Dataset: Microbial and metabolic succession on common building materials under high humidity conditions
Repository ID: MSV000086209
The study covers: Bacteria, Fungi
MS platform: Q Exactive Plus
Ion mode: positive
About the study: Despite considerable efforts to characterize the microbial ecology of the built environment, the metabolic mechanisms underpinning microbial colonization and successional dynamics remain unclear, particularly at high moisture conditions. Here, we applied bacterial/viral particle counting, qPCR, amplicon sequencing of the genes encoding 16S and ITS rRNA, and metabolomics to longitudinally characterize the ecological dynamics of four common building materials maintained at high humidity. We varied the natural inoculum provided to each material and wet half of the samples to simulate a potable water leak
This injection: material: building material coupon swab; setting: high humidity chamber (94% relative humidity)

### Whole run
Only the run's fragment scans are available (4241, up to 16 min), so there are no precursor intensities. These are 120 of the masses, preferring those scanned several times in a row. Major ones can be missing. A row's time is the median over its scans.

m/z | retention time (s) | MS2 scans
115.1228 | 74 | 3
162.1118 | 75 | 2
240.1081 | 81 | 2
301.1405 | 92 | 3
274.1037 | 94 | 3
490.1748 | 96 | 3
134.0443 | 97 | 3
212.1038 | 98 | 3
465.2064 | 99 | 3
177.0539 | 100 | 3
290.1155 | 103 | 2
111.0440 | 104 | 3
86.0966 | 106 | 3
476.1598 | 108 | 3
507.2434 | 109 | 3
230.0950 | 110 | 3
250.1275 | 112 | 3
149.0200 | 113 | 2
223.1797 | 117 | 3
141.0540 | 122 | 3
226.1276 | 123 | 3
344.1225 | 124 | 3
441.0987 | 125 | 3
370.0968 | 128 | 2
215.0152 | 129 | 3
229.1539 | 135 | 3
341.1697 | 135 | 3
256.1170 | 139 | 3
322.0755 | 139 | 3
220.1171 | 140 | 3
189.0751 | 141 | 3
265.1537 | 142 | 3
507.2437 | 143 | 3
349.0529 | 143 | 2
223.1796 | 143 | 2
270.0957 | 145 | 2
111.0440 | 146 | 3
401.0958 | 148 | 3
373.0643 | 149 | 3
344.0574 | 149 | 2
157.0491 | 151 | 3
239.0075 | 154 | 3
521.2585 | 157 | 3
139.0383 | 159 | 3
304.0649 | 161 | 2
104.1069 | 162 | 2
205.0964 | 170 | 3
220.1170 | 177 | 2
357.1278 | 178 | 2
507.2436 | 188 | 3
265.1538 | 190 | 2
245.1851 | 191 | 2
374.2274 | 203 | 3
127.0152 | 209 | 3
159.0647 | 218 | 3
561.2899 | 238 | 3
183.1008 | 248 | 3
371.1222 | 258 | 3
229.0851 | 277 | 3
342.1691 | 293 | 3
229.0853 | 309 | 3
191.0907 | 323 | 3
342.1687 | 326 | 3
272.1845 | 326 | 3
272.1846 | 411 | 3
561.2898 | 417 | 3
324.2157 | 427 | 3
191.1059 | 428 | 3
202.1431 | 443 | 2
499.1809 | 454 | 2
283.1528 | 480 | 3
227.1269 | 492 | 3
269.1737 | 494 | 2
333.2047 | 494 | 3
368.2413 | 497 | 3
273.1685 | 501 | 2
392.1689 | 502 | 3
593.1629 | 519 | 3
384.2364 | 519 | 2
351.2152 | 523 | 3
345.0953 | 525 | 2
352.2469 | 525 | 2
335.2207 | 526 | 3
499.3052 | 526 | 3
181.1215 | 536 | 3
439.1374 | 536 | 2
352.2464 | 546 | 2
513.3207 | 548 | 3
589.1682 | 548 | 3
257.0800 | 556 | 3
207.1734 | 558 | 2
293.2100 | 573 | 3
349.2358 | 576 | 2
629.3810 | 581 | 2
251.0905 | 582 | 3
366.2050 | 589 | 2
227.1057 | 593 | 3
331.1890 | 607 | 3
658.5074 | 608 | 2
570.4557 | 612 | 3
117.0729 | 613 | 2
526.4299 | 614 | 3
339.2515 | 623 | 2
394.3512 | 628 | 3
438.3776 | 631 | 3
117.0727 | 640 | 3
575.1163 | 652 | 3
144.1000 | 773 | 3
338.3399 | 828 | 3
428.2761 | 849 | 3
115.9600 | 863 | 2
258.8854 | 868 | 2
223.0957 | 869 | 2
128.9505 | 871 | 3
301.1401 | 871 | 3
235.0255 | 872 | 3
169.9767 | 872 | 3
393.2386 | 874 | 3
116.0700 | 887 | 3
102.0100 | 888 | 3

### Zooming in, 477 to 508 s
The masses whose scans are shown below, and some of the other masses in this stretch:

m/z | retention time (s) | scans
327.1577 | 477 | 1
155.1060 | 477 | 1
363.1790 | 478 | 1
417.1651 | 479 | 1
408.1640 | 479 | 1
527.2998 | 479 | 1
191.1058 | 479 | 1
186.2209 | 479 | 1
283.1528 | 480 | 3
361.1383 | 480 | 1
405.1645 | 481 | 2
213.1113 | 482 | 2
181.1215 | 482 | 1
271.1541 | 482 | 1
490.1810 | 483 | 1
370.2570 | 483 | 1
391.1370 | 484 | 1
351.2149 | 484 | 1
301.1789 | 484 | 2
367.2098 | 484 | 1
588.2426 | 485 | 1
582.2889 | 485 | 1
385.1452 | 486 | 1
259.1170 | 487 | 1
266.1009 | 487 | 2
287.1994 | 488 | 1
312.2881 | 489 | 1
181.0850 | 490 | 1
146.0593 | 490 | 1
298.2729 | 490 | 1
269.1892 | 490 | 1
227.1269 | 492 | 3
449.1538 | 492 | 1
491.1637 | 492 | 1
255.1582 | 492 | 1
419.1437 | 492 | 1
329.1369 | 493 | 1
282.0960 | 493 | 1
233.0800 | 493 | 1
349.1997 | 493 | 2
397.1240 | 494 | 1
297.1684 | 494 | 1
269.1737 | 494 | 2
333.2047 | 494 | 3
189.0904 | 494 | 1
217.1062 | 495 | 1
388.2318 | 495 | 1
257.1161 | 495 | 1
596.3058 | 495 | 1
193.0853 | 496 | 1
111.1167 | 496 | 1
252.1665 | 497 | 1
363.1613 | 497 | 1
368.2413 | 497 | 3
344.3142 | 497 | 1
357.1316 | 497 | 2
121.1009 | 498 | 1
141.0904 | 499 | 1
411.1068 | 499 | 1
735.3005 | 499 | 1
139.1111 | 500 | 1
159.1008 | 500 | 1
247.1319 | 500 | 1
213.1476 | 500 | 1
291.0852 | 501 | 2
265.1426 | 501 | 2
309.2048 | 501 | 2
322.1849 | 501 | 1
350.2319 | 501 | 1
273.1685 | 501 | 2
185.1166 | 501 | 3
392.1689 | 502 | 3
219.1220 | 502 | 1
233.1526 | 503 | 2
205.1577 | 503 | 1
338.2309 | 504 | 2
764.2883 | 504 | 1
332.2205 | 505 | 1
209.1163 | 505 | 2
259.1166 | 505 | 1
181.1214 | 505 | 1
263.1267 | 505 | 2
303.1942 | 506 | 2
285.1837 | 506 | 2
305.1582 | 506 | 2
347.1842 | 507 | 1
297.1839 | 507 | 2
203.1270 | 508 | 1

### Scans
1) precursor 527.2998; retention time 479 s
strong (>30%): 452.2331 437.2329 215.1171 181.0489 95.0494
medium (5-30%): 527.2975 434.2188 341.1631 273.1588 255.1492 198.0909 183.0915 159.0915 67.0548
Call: By mass alone: 159.0915 C10H11N2+, 95.0494 C6H7O+, 67.0548 C5H7+. No confident formula. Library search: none.

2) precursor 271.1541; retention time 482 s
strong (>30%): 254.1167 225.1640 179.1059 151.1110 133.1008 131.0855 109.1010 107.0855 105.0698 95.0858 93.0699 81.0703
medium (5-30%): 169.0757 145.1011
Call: Ion formula probably C14H23O5+. A better scan would help confirm this. (p = 0.74).
Peaks: 81.0703 C6H9+; 93.0699 C7H9+; 95.0858 C7H11+; 105.0698 C8H9+; 107.0855 C8H11+; 109.1010 C8H13+; 131.0855 C10H11+; 133.1008 C10H13+; 145.1011 C11H13+; 151.1110 C10H15O+; 179.1059 C11H15O2+

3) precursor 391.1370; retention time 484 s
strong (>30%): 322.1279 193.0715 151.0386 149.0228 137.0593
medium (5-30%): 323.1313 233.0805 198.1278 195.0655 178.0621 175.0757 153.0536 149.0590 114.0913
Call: Likely formula C20H22O8 ([M+H]+, ion C20H23O8+). (p = 0.79).
Candidates for C20H22O8 [M+H]+, with the chance of each: Prinsepiol, COc1cc(C2OCC3(O)C(c4ccc(O)c(OC)c4)OCC23O)ccc1O: 0.19; COc1cc(C2Oc3c(OC)cc(C(=O)C(O)CO)cc3C2CO)ccc1O: 0.04; other: 0.77
Peaks: 137.0593 C8H9O2+; 149.0228 C8H5O3+; 149.0590 C9H9O2+; 151.0386 C8H7O3+; 153.0536 C8H9O3+; 175.0757 C11H11O2+; 178.0621 C10H10O3+•; 195.0655 C10H11O4+; 233.0805 C13H13O4+

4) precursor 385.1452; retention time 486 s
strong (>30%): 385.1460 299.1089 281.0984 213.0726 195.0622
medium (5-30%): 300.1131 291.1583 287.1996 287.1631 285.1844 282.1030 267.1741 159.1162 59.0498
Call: [M+Na]+ of C16H26O9, probably CC(O)CC(=O)OC(C)CC(=O)OC(C)CC(=O)OC(C)CC(=O)O. (p = 0.75). Likely class: Carboxylic acids and derivatives.
Candidates for C16H26O9 [M+Na]+, with the chance of each: CC(O)CC(=O)OC(C)CC(=O)OC(C)CC(=O)OC(C)CC(=O)O: 0.75; other: 0.25
Peaks: 59.0498 C3H7O+; 159.1162 C12H15+; 195.0622 C8H12NaO4+; 213.0726 C8H14NaO5+; 281.0984 C12H18NaO6+; 299.1089 C12H20NaO7+; 385.1460 C16H26NaO9+ (precursor)

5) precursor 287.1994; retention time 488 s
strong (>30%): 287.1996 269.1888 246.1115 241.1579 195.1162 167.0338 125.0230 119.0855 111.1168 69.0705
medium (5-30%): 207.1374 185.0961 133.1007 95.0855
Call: Ion formula probably C19H27O2+. (p = 0.88).
Peaks: 69.0705 C5H9+; 95.0855 C7H11+; 111.1168 C8H15+; 119.0855 C9H11+; 133.1007 C10H13+; 185.0961 C13H13O+; 207.1374 C13H19O2+; 241.1579 C17H21O+; 269.1888 C19H25O+; 287.1996 C19H27O2+ (precursor)

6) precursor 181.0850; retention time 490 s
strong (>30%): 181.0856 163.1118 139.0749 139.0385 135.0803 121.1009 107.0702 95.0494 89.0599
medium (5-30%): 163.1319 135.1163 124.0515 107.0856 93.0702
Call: Likely formula C10H12O3 ([M+H]+, ion C10H13O3+). (p = 0.94).
Peaks: 89.0599 C4H9O2+; 93.0702 C7H9+; 95.0494 C6H7O+; 107.0856 C8H11+; 124.0515 C7H8O2+•; 135.0803 C9H11O+; 139.0385 C7H7O3+; 139.0749 C8H11O2+; 181.0856 C10H13O3+ (precursor)

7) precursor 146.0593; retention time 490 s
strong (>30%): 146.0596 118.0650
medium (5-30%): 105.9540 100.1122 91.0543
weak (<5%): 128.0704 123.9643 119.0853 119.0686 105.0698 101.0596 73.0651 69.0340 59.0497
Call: Ion formula C9H8NO+; adduct and structure open. A better scan would help confirm this. (p = 0.98).
Peaks: 91.0543 C7H7+; 118.0650 C8H8N+; 146.0596 C9H8NO+ (precursor)

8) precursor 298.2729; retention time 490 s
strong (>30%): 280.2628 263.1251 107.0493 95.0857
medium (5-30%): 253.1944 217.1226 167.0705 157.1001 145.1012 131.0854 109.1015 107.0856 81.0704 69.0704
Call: Ion formula C18H36NO2+; adduct and structure open. (p = 0.98).
Peaks: 69.0704 C5H9+; 81.0704 C6H9+; 95.0857 C7H11+; 107.0493 C7H7O+; 107.0856 C8H11+; 109.1015 C8H13+; 131.0854 C10H11+; 145.1012 C11H13+; 280.2628 C18H34NO+

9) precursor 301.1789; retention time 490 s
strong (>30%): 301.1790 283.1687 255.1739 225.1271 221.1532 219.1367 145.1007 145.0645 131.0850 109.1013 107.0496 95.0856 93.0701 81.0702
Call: Ion formula C19H25O3+; adduct and structure open. (p = 1.00).
Peaks: 81.0702 C6H9+; 93.0701 C7H9+; 95.0856 C7H11+; 107.0496 C7H7O+; 109.1013 C8H13+; 131.0850 C10H11+; 145.0645 C10H9O+; 145.1007 C11H13+; 219.1367 C14H19O2+; 221.1532 C14H21O2+; 225.1271 C16H17O+; 255.1739 C18H23O+; 283.1687 C19H23O2+; 301.1790 C19H25O3+ (precursor)

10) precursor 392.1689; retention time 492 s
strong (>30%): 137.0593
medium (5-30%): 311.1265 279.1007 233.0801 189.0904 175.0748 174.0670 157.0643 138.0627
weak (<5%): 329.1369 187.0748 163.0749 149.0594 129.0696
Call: [M+NH4]+ of Nortrachelogenin (C20H22O7); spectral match. COc1cc(CC2COC(=O)C2(O)Cc2ccc(O)c(OC)c2)ccc1O.
Peaks: 129.0696 C10H9+; 137.0593 C8H9O2+ (*Cc1ccc(O)c(OC)c1); 149.0594 C9H9O2+; 157.0643 C11H9O+; 163.0749 C10H11O2+; 175.0748 C11H11O2+; 187.0748 C12H11O2+; 189.0904 C12H13O2+; 233.0801 C13H13O4+; 279.1007 C18H15O3+; 311.1265 C19H19O4+; 329.1369 C19H21O5+

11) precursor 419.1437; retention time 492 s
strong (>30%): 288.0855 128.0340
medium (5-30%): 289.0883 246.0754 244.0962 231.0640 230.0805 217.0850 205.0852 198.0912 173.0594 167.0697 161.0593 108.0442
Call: Formula candidates: C20H23N2O8+ 0.74. The first would be C20H22N2O8 as [M+H]+. If C20H23N2O8+: assigned product ions: 288.0855 C15H14NO5+, 246.0754 C13H12NO4+, 244.0962 C14H14NO3+, 231.0640 C13H11O4+, 230.0805 C13H12NO3+, 217.0850 C13H13O3+, 205.0852 C12H13O3+, 198.0912 C13H12NO+, 173.0594 C11H9O2+, 167.0697 C9H11O3+, 161.0593 C10H9O2+, 128.0340 C5H6NO3+, 108.0442 C6H6NO+. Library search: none.

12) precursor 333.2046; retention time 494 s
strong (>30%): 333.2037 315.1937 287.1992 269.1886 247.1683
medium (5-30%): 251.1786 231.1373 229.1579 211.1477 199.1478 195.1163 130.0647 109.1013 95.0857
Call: Ion formula C20H29O4+; adduct and structure open. (p = 1.00).
Peaks: 95.0857 C7H11+; 109.1013 C8H13+; 199.1478 C15H19+; 211.1477 C16H19+; 229.1579 C16H21O+; 231.1373 C15H19O2+; 247.1683 C16H23O2+; 251.1786 C19H23+; 269.1886 C19H25O+; 287.1992 C19H27O2+; 315.1937 C20H27O3+; 333.2037 C20H29O4+ (precursor)

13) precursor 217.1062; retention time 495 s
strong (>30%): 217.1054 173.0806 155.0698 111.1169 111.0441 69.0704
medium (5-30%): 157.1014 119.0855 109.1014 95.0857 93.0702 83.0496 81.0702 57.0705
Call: Ion formula C10H17O5+; adduct and structure open. (p = 0.93).
Peaks: 57.0705 C4H9+; 69.0704 C5H9+; 81.0702 C6H9+; 83.0496 C5H7O+; 93.0702 C7H9+; 95.0857 C7H11+; 109.1014 C8H13+; 111.0441 C6H7O2+; 111.1169 C8H15+; 119.0855 C9H11+; 155.0698 C8H11O3+; 173.0806 C8H13O4+; 217.1054 C10H17O5+ (precursor)

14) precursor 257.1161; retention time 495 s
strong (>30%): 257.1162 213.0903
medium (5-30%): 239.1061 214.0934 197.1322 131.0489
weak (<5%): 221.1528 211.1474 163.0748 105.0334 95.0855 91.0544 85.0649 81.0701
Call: Ion formula C16H17O3+; adduct and structure open. (p = 0.99).
Peaks: 81.0701 C6H9+; 85.0649 C5H9O+; 91.0544 C7H7+; 95.0855 C7H11+; 105.0334 C7H5O+; 131.0489 C9H7O+; 163.0748 C10H11O2+; 213.0903 C14H13O2+; 239.1061 C16H15O2+; 257.1162 C16H17O3+ (precursor)

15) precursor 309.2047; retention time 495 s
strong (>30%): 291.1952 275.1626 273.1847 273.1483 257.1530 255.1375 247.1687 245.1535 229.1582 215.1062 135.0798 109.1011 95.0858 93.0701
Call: Ion formula C18H29O4+; adduct and structure open. (p = 0.93).
Peaks: 93.0701 C7H9+; 95.0858 C7H11+; 109.1011 C8H13+; 135.0798 C9H11O+; 229.1582 C16H21O+; 245.1535 C16H21O2+; 247.1687 C16H23O2+; 257.1530 C17H21O2+; 273.1847 C18H25O2+; 275.1626 C17H23O3+; 291.1952 C18H27O3+

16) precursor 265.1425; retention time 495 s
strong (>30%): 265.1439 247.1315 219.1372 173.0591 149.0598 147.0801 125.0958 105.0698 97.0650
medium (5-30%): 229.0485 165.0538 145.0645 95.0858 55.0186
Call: Ion formula C15H21O4+; adduct and structure open. (p = 1.00).
Peaks: 55.0186 C3H3O+; 95.0858 C7H11+; 97.0650 C6H9O+; 105.0698 C8H9+; 125.0958 C8H13O+; 145.0645 C10H9O+; 147.0801 C10H11O+; 149.0598 C9H9O2+; 165.0538 C9H9O3+; 219.1372 C14H19O2+; 247.1315 C15H19O3+; 265.1439 C15H21O4+ (precursor)

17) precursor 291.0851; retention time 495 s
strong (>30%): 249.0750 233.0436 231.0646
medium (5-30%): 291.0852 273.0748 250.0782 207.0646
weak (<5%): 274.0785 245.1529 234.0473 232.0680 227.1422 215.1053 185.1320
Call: Level 2: Fonsecin | C15H14O6 | [M+H]+ | C1C(=O)c2c(cc3cc(O)cc(OC)c3c2O)OC1(C)O.
Peaks: 207.0646 C11H11O4+; 231.0646 C13H11O4+; 233.0436 C12H9O5+; 249.0750 C13H13O5+; 273.0748 C15H13O5+; 291.0852 C15H15O6+ (precursor)

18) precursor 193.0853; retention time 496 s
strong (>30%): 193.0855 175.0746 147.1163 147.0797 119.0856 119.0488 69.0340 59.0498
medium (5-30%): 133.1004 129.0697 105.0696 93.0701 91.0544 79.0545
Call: Ion formula C11H13O3+; adduct and structure open. (p = 0.99).
Peaks: 59.0498 C3H7O+; 69.0340 C4H5O+; 79.0545 C6H7+; 91.0544 C7H7+; 93.0701 C7H9+; 105.0696 C8H9+; 119.0488 C8H7O+; 119.0856 C9H11+; 129.0697 C10H9+; 147.0797 C10H11O+; 175.0746 C11H11O2+; 193.0855 C11H13O3+ (precursor)

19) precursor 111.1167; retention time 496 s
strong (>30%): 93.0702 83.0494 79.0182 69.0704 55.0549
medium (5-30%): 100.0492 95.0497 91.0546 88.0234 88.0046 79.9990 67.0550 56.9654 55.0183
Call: Ion formula C8H15+; adduct and structure open. (p = 1.00).
Peaks: 55.0549 C4H7+; 67.0550 C5H7+; 69.0704 C5H9+

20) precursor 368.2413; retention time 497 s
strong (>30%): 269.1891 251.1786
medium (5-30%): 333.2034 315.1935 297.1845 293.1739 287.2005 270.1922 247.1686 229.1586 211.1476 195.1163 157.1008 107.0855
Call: Likely formula C20H30O5 ([M+NH4]+, ion C20H34NO5+). (p = 0.99).
Peaks: 107.0855 C8H11+; 157.1008 C12H13+; 195.1163 C15H15+; 247.1686 C16H23O2+; 251.1786 C19H23+; 269.1891 C19H25O+; 287.2005 C19H27O2+; 293.1739 C17H25O4+; 297.1845 C20H25O2+

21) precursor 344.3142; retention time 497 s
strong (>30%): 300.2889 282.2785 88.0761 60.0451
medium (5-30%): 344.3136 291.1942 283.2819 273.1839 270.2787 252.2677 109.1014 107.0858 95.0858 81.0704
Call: Ion formula C20H42NO3+; adduct and structure open. (p = 0.98).
Candidates for C20H41NO3 [M+H]+, with the chance of each: 4-(hydroxymethyl)-2-methyl-6-tetradecyl-1,3-oxazinan-5-ol, CCCCCCCCCCCCCCC1OC(C)NC(CO)C1O: 0.39; other: 0.61
Peaks: 60.0451 C2H6NO+; 81.0704 C6H9+; 88.0761 C4H10NO+; 95.0858 C7H11+; 107.0858 C8H11+; 109.1014 C8H13+; 252.2677 C17H34N+; 270.2787 C17H36NO+; 282.2785 C18H36NO+; 300.2889 C18H38NO2+; 344.3136 C20H42NO3+ (precursor)

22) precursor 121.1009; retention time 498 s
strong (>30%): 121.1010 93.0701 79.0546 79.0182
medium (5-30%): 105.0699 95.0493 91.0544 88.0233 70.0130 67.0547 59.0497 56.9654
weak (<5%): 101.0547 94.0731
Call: Ion formula C9H13+; adduct and structure open. (p = 0.93).
Peaks: 67.0547 C5H7+; 79.0546 C6H7+; 91.0544 C7H7+; 93.0701 C7H9+; 105.0699 C8H9+; 121.1010 C9H13+ (precursor)

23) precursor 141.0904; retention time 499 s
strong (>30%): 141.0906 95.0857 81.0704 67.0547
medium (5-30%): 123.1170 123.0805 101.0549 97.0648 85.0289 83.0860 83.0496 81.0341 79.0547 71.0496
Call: Ion formula C8H13O2+; adduct and structure open. (p = 1.00).
Peaks: 67.0547 C5H7+; 71.0496 C4H7O+; 79.0547 C6H7+; 81.0341 C5H5O+; 81.0704 C6H9+; 83.0496 C5H7O+; 83.0860 C6H11+; 85.0289 C4H5O2+; 95.0857 C7H11+; 97.0648 C6H9O+; 123.0805 C8H11O+; 141.0906 C8H13O2+ (precursor)

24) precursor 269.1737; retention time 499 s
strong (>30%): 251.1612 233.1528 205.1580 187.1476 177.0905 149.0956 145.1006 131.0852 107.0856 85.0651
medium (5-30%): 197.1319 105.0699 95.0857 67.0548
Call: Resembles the [M+H]+ spectrum of britannilactone (C=C1C(=O)OC2CC(C)=C(C(C)CCCO)C(O)C12, m/z 267.1591); the precursor differs by +H2. Formula C15H24O4, [M+H]+. The link is tentative.
Peaks: 67.0548 C5H7+; 85.0651 C5H9O+; 95.0857 C7H11+; 105.0699 C8H9+; 107.0856 C8H11+; 131.0852 C10H11+; 145.1006 C11H13+; 149.0956 C10H13O+; 187.1476 C14H19+; 197.1319 C15H17+; 205.1580 C14H21O+; 233.1528 C15H21O2+

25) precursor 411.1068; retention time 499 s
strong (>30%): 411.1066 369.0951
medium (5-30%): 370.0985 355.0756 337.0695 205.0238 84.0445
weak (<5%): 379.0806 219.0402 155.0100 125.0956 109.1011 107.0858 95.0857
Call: Likely formula C22H18O8 ([M+H]+, ion C22H19O8+). (p = 0.90).
Candidates for C22H18O8 [M+H]+, with the chance of each: Orlandin, COc1cc(=O)oc2c(-c3c(O)cc(C)c4c(OC)cc(=O)oc34)c(O)cc(C)c12: 0.17; COc1cc(C)c2c(O)cc(=O)oc2c1-c1c(OC)cc(C)c2c(O)cc(=O)oc12: 0.09; COc1cc(C)c2c(OC)cc(=O)oc2c1-c1c(O)cc(C)c2c(O)cc(=O)oc12 (in silico): 0.04; other: 0.70
Peaks: 95.0857 C7H11+; 107.0858 C8H11+; 337.0695 C19H13O6+; 369.0951 C20H17O7+; 379.0806 C21H15O7+; 411.1066 C22H19O8+ (precursor)

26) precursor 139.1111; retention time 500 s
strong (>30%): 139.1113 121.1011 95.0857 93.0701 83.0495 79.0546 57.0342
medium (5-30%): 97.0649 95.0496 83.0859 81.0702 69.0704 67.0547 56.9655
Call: Ion formula C9H15O+; adduct and structure open. (p = 1.00).
Peaks: 57.0342 C3H5O+; 67.0547 C5H7+; 69.0704 C5H9+; 79.0546 C6H7+; 81.0702 C6H9+; 83.0495 C5H7O+; 83.0859 C6H11+; 93.0701 C7H9+; 95.0496 C6H7O+; 95.0857 C7H11+; 97.0649 C6H9O+; 121.1011 C9H13+; 139.1113 C9H15O+ (precursor)

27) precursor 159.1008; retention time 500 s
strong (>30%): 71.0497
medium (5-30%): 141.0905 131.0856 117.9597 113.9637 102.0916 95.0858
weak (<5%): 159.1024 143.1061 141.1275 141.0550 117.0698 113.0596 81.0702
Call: Likely formula C8H14O3 ([M+H]+, ion C8H15O3+). (p = 0.98).
Peaks: 71.0497 C4H7O+; 81.0702 C6H9+; 95.0858 C7H11+; 141.0905 C8H13O2+; 159.1024 C8H15O3+ (precursor)

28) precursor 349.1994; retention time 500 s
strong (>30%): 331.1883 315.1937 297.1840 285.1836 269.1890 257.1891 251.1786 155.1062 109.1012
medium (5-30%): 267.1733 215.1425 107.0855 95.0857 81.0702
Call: Ion formula C20H29O5+; adduct and structure open. (p = 1.00).
Peaks: 81.0702 C6H9+; 95.0857 C7H11+; 107.0855 C8H11+; 109.1012 C8H13+; 155.1062 C9H15O2+; 215.1425 C15H19O+; 251.1786 C19H23+; 257.1891 C18H25O+; 267.1733 C19H23O+; 269.1890 C19H25O+; 285.1836 C19H25O2+

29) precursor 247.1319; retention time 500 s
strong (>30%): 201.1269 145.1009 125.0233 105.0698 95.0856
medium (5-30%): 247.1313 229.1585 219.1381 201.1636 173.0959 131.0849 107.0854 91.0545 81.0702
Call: Ion formula C15H19O3+; adduct and structure open. (p = 1.00).
Peaks: 81.0702 C6H9+; 91.0545 C7H7+; 95.0856 C7H11+; 105.0698 C8H9+; 107.0854 C8H11+; 125.0233 C6H5O3+; 131.0849 C10H11+; 145.1009 C11H13+; 173.0959 C12H13O+; 201.1269 C14H17O+; 219.1381 C14H19O2+; 247.1313 C15H19O3+ (precursor)

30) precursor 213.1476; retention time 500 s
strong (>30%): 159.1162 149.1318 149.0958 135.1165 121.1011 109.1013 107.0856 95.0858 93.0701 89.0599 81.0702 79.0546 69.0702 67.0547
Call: Ion formula C12H21O3+; adduct and structure open. (p = 1.00).
Peaks: 67.0547 C5H7+; 69.0702 C5H9+; 79.0546 C6H7+; 81.0702 C6H9+; 93.0701 C7H9+; 95.0858 C7H11+; 107.0856 C8H11+; 109.1013 C8H13+; 121.1011 C9H13+; 135.1165 C10H15+; 149.0958 C10H13O+; 149.1318 C11H17+; 159.1162 C12H15+

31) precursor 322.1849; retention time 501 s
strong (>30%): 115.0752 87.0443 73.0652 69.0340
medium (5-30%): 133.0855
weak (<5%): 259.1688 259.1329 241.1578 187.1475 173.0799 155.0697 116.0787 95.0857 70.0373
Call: Likely formula C14H24O7 ([M+NH4]+, ion C14H28NO7+). (p = 0.96).
Candidates for C14H24O7 [M+NH4]+, with the chance of each: CCOC(=O)CC(C)OC(=O)CC(C)OC(=O)CC(C)O: 0.39; other: 0.61
Peaks: 69.0340 C4H5O+; 73.0652 C4H9O+; 87.0443 C4H7O2+; 115.0752 C6H11O2+; 133.0855 C6H13O3+; 155.0697 C8H11O3+

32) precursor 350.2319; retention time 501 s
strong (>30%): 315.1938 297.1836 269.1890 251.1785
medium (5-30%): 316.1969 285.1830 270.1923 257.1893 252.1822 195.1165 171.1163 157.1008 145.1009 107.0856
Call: Likely formula C20H28O4 ([M+NH4]+, ion C20H32NO4+). (p = 0.94).
Candidates for C20H28O4 [M+NH4]+, with the chance of each: CC(C)(O)c1ccc2c(c1)C(O)CC1C(C)(C(=O)O)CCCC21C: 0.05; C=C1C(O)CCC2(CO)CCC34C(=O)OC(CC3C)C3CC1C2C34: 0.03; 7beta,12alpha-Dihydroxykaurenolide, C=C1CC23CC1C(O)CC2C1(C)CCCC2(C)C(=O)OC(C21)C3O: 0.03; other: 0.89
Peaks: 107.0856 C8H11+; 145.1009 C11H13+; 157.1008 C12H13+; 171.1163 C13H15+; 251.1785 C19H23+; 257.1893 C18H25O+; 269.1890 C19H25O+; 297.1836 C20H25O2+; 315.1938 C20H27O3+

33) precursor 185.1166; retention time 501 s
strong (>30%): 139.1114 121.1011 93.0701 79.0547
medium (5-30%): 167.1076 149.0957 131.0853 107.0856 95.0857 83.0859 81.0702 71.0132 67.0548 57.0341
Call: Ion formula C10H17O3+; adduct and structure open. (p = 1.00).
Peaks: 57.0341 C3H5O+; 67.0548 C5H7+; 71.0132 C3H3O2+; 79.0547 C6H7+; 81.0702 C6H9+; 83.0859 C6H11+; 93.0701 C7H9+; 95.0857 C7H11+; 107.0856 C8H11+; 121.1011 C9H13+; 131.0853 C10H11+; 139.1114 C9H15O+; 149.0957 C10H13O+

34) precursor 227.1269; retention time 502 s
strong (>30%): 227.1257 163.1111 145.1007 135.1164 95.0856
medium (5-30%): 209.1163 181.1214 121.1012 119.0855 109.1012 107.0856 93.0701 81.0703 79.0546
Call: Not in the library, but it fragments like Dodecanedioic acid (O=C(O)CCCCCCCCCCC(=O)O) offset by -4.0313 = -H4. Likely C12H18O4, observed as [M+H]+. The scaffold is a hypothesis.
Peaks: 79.0546 C6H7+; 81.0703 C6H9+; 93.0701 C7H9+; 95.0856 C7H11+; 107.0856 C8H11+; 109.1012 C8H13+; 119.0855 C9H11+; 121.1012 C9H13+; 135.1164 C10H15+; 145.1007 C11H13+; 163.1111 C11H15O+; 181.1214 C11H17O2+; 209.1163 C12H17O3+; 227.1257 C12H19O4+ (precursor)

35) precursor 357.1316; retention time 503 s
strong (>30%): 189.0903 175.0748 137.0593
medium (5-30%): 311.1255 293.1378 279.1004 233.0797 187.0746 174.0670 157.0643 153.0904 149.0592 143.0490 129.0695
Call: Comes out with scan 10, and the two masses fit one molecule, C20H22O7, as [M+NH4]+ there and [M+H-H2O]+ here. The ion is then C20H21O6+.
Peaks: 129.0695 C10H9+; 137.0593 C8H9O2+; 143.0490 C10H7O+; 149.0592 C9H9O2+; 153.0904 C9H13O2+; 157.0643 C11H9O+; 174.0670 C11H10O2+•; 175.0748 C11H11O2+; 187.0746 C12H11O2+; 189.0903 C12H13O2+; 233.0797 C13H13O4+; 279.1004 C18H15O3+

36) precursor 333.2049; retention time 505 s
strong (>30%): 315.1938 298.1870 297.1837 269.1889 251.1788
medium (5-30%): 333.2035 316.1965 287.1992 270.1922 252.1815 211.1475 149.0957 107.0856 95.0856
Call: Appears at about the same time as scan 20, and the two masses fit one molecule, C20H30O5, as [M+NH4]+ there and [M+H-H2O]+ here. So this ion is probably C20H29O4+.
Peaks: 95.0856 C7H11+; 107.0856 C8H11+; 149.0957 C10H13O+; 211.1475 C16H19+; 251.1788 C19H23+; 269.1889 C19H25O+; 287.1992 C19H27O2+; 297.1837 C20H25O2+; 315.1938 C20H27O3+; 333.2035 C20H29O4+ (precursor)

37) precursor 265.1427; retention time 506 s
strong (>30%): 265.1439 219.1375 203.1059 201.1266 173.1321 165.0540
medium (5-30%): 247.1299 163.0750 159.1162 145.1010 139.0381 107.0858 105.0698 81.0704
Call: Ion formula C15H21O4+; adduct and structure open. (p = 1.00).
Peaks: 81.0704 C6H9+; 105.0698 C8H9+; 107.0858 C8H11+; 139.0381 C7H7O3+; 145.1010 C11H13+; 159.1162 C12H15+; 163.0750 C10H11O2+; 165.0540 C9H9O3+; 173.1321 C13H17+; 201.1266 C14H17O+; 203.1059 C13H15O2+; 219.1375 C14H19O2+; 265.1439 C15H21O4+ (precursor)

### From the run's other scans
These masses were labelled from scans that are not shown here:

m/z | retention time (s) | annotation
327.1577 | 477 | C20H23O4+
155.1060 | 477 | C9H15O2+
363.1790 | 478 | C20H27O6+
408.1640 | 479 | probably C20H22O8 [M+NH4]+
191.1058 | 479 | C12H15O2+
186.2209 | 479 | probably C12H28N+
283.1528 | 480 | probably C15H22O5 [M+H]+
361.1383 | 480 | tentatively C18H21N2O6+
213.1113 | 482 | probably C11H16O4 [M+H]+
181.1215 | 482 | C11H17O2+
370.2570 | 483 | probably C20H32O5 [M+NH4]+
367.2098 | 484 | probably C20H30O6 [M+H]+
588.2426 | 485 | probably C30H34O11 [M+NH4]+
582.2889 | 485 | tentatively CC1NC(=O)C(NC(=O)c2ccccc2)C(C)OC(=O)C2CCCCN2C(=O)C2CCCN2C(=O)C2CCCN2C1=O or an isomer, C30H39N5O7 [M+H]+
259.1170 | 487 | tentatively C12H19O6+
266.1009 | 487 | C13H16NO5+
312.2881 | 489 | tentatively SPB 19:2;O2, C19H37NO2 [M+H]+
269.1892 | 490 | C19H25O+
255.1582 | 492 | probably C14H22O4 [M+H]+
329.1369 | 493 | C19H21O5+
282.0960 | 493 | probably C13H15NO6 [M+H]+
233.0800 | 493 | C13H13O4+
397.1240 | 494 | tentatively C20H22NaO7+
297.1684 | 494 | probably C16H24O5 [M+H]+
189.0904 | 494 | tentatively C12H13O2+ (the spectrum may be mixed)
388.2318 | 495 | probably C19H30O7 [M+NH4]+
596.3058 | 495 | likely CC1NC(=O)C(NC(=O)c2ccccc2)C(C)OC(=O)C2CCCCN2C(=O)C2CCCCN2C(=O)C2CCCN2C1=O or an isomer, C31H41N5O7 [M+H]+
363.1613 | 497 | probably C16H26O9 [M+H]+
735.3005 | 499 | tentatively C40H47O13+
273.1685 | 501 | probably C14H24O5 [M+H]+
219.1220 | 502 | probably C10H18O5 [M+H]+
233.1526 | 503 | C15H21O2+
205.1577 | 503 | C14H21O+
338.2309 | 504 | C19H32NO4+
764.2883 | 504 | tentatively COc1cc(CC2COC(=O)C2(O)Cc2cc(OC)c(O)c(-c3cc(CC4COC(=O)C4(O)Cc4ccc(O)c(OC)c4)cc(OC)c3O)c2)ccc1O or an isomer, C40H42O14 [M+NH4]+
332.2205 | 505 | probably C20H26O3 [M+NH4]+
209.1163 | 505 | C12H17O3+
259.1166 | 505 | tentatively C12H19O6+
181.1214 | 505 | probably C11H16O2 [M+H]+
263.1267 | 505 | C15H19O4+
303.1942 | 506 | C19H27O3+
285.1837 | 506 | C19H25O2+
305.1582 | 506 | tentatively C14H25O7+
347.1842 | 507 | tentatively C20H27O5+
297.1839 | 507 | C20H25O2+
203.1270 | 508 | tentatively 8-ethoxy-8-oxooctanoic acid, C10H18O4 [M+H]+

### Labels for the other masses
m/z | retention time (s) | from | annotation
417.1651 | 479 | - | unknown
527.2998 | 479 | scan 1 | unknown
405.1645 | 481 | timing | probably [M+K]+ of the molecule that gives 367.2098 (C20H30O6)
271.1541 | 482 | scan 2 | tentatively C14H23O5+
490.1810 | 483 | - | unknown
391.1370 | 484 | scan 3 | probably C20H22O8 [M+H]+
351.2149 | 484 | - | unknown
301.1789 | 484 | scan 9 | C19H25O3+
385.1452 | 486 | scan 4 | likely CC(O)CC(=O)OC(C)CC(=O)OC(C)CC(=O)OC(C)CC(=O)O, C16H26O9 [M+Na]+
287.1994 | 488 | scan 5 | tentatively C19H27O2+
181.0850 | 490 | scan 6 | probably C10H12O3 [M+H]+
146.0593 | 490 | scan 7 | probably C9H8NO+
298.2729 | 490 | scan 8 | C18H36NO2+
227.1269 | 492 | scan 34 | probably C12H18O4 [M+H]+
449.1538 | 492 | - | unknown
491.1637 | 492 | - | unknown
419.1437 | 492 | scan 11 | unknown
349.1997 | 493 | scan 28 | C20H29O5+
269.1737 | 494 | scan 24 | probably C15H24O4 [M+H]+
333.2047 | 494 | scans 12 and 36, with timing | probably [M+H-H2O]+ of the molecule that gives 368.2413 (C20H30O5)
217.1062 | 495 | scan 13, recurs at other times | C10H17O5+ (perhaps background, or a peak's tail)
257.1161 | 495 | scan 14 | C16H17O3+
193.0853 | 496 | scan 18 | C11H13O3+
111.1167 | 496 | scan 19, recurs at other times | C8H15+ (perhaps background, or a peak's tail)
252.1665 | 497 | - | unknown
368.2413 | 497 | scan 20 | probably C20H30O5 [M+NH4]+
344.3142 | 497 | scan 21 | C20H42NO3+
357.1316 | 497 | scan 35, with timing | probably [M+H-H2O]+ of the molecule that gives 392.1689 (putatively Nortrachelogenin)
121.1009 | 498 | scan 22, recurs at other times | C9H13+ (perhaps background, or a peak's tail)
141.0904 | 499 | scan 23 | C8H13O2+
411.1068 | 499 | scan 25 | probably C22H18O8 [M+H]+
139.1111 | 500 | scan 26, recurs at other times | C9H15O+ (perhaps background, or a peak's tail)
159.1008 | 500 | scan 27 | probably C8H14O3 [M+H]+
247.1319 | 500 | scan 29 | C15H19O3+
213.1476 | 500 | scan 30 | C12H21O3+
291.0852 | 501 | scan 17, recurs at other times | putatively Fonsecin, C15H14O6 [M+H]+ (perhaps background, or a peak's tail)
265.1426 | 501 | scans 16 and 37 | C15H21O4+
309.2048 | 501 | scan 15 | C18H29O4+
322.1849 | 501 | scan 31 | probably C14H24O7 [M+NH4]+
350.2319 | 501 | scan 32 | probably C20H28O4 [M+NH4]+
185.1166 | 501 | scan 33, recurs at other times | C10H17O3+ (perhaps background, or a peak's tail)
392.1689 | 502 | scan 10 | putatively Nortrachelogenin, C20H22O7 [M+NH4]+

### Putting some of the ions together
- At 484 s, 2 masses probably come from one molecule, C20H30O6: 367.2098 [M+H]+ and 405.1645 [M+K]+.
- At 497 s, 2 masses probably come from one molecule, C20H30O5: 368.2413 [M+NH4]+ and 333.2047 [M+H-H2O]+.
- At 502 s, 2 masses probably come from one molecule, putatively Nortrachelogenin (C20H22O7): 392.1689 [M+NH4]+ and 357.1316 [M+H-H2O]+.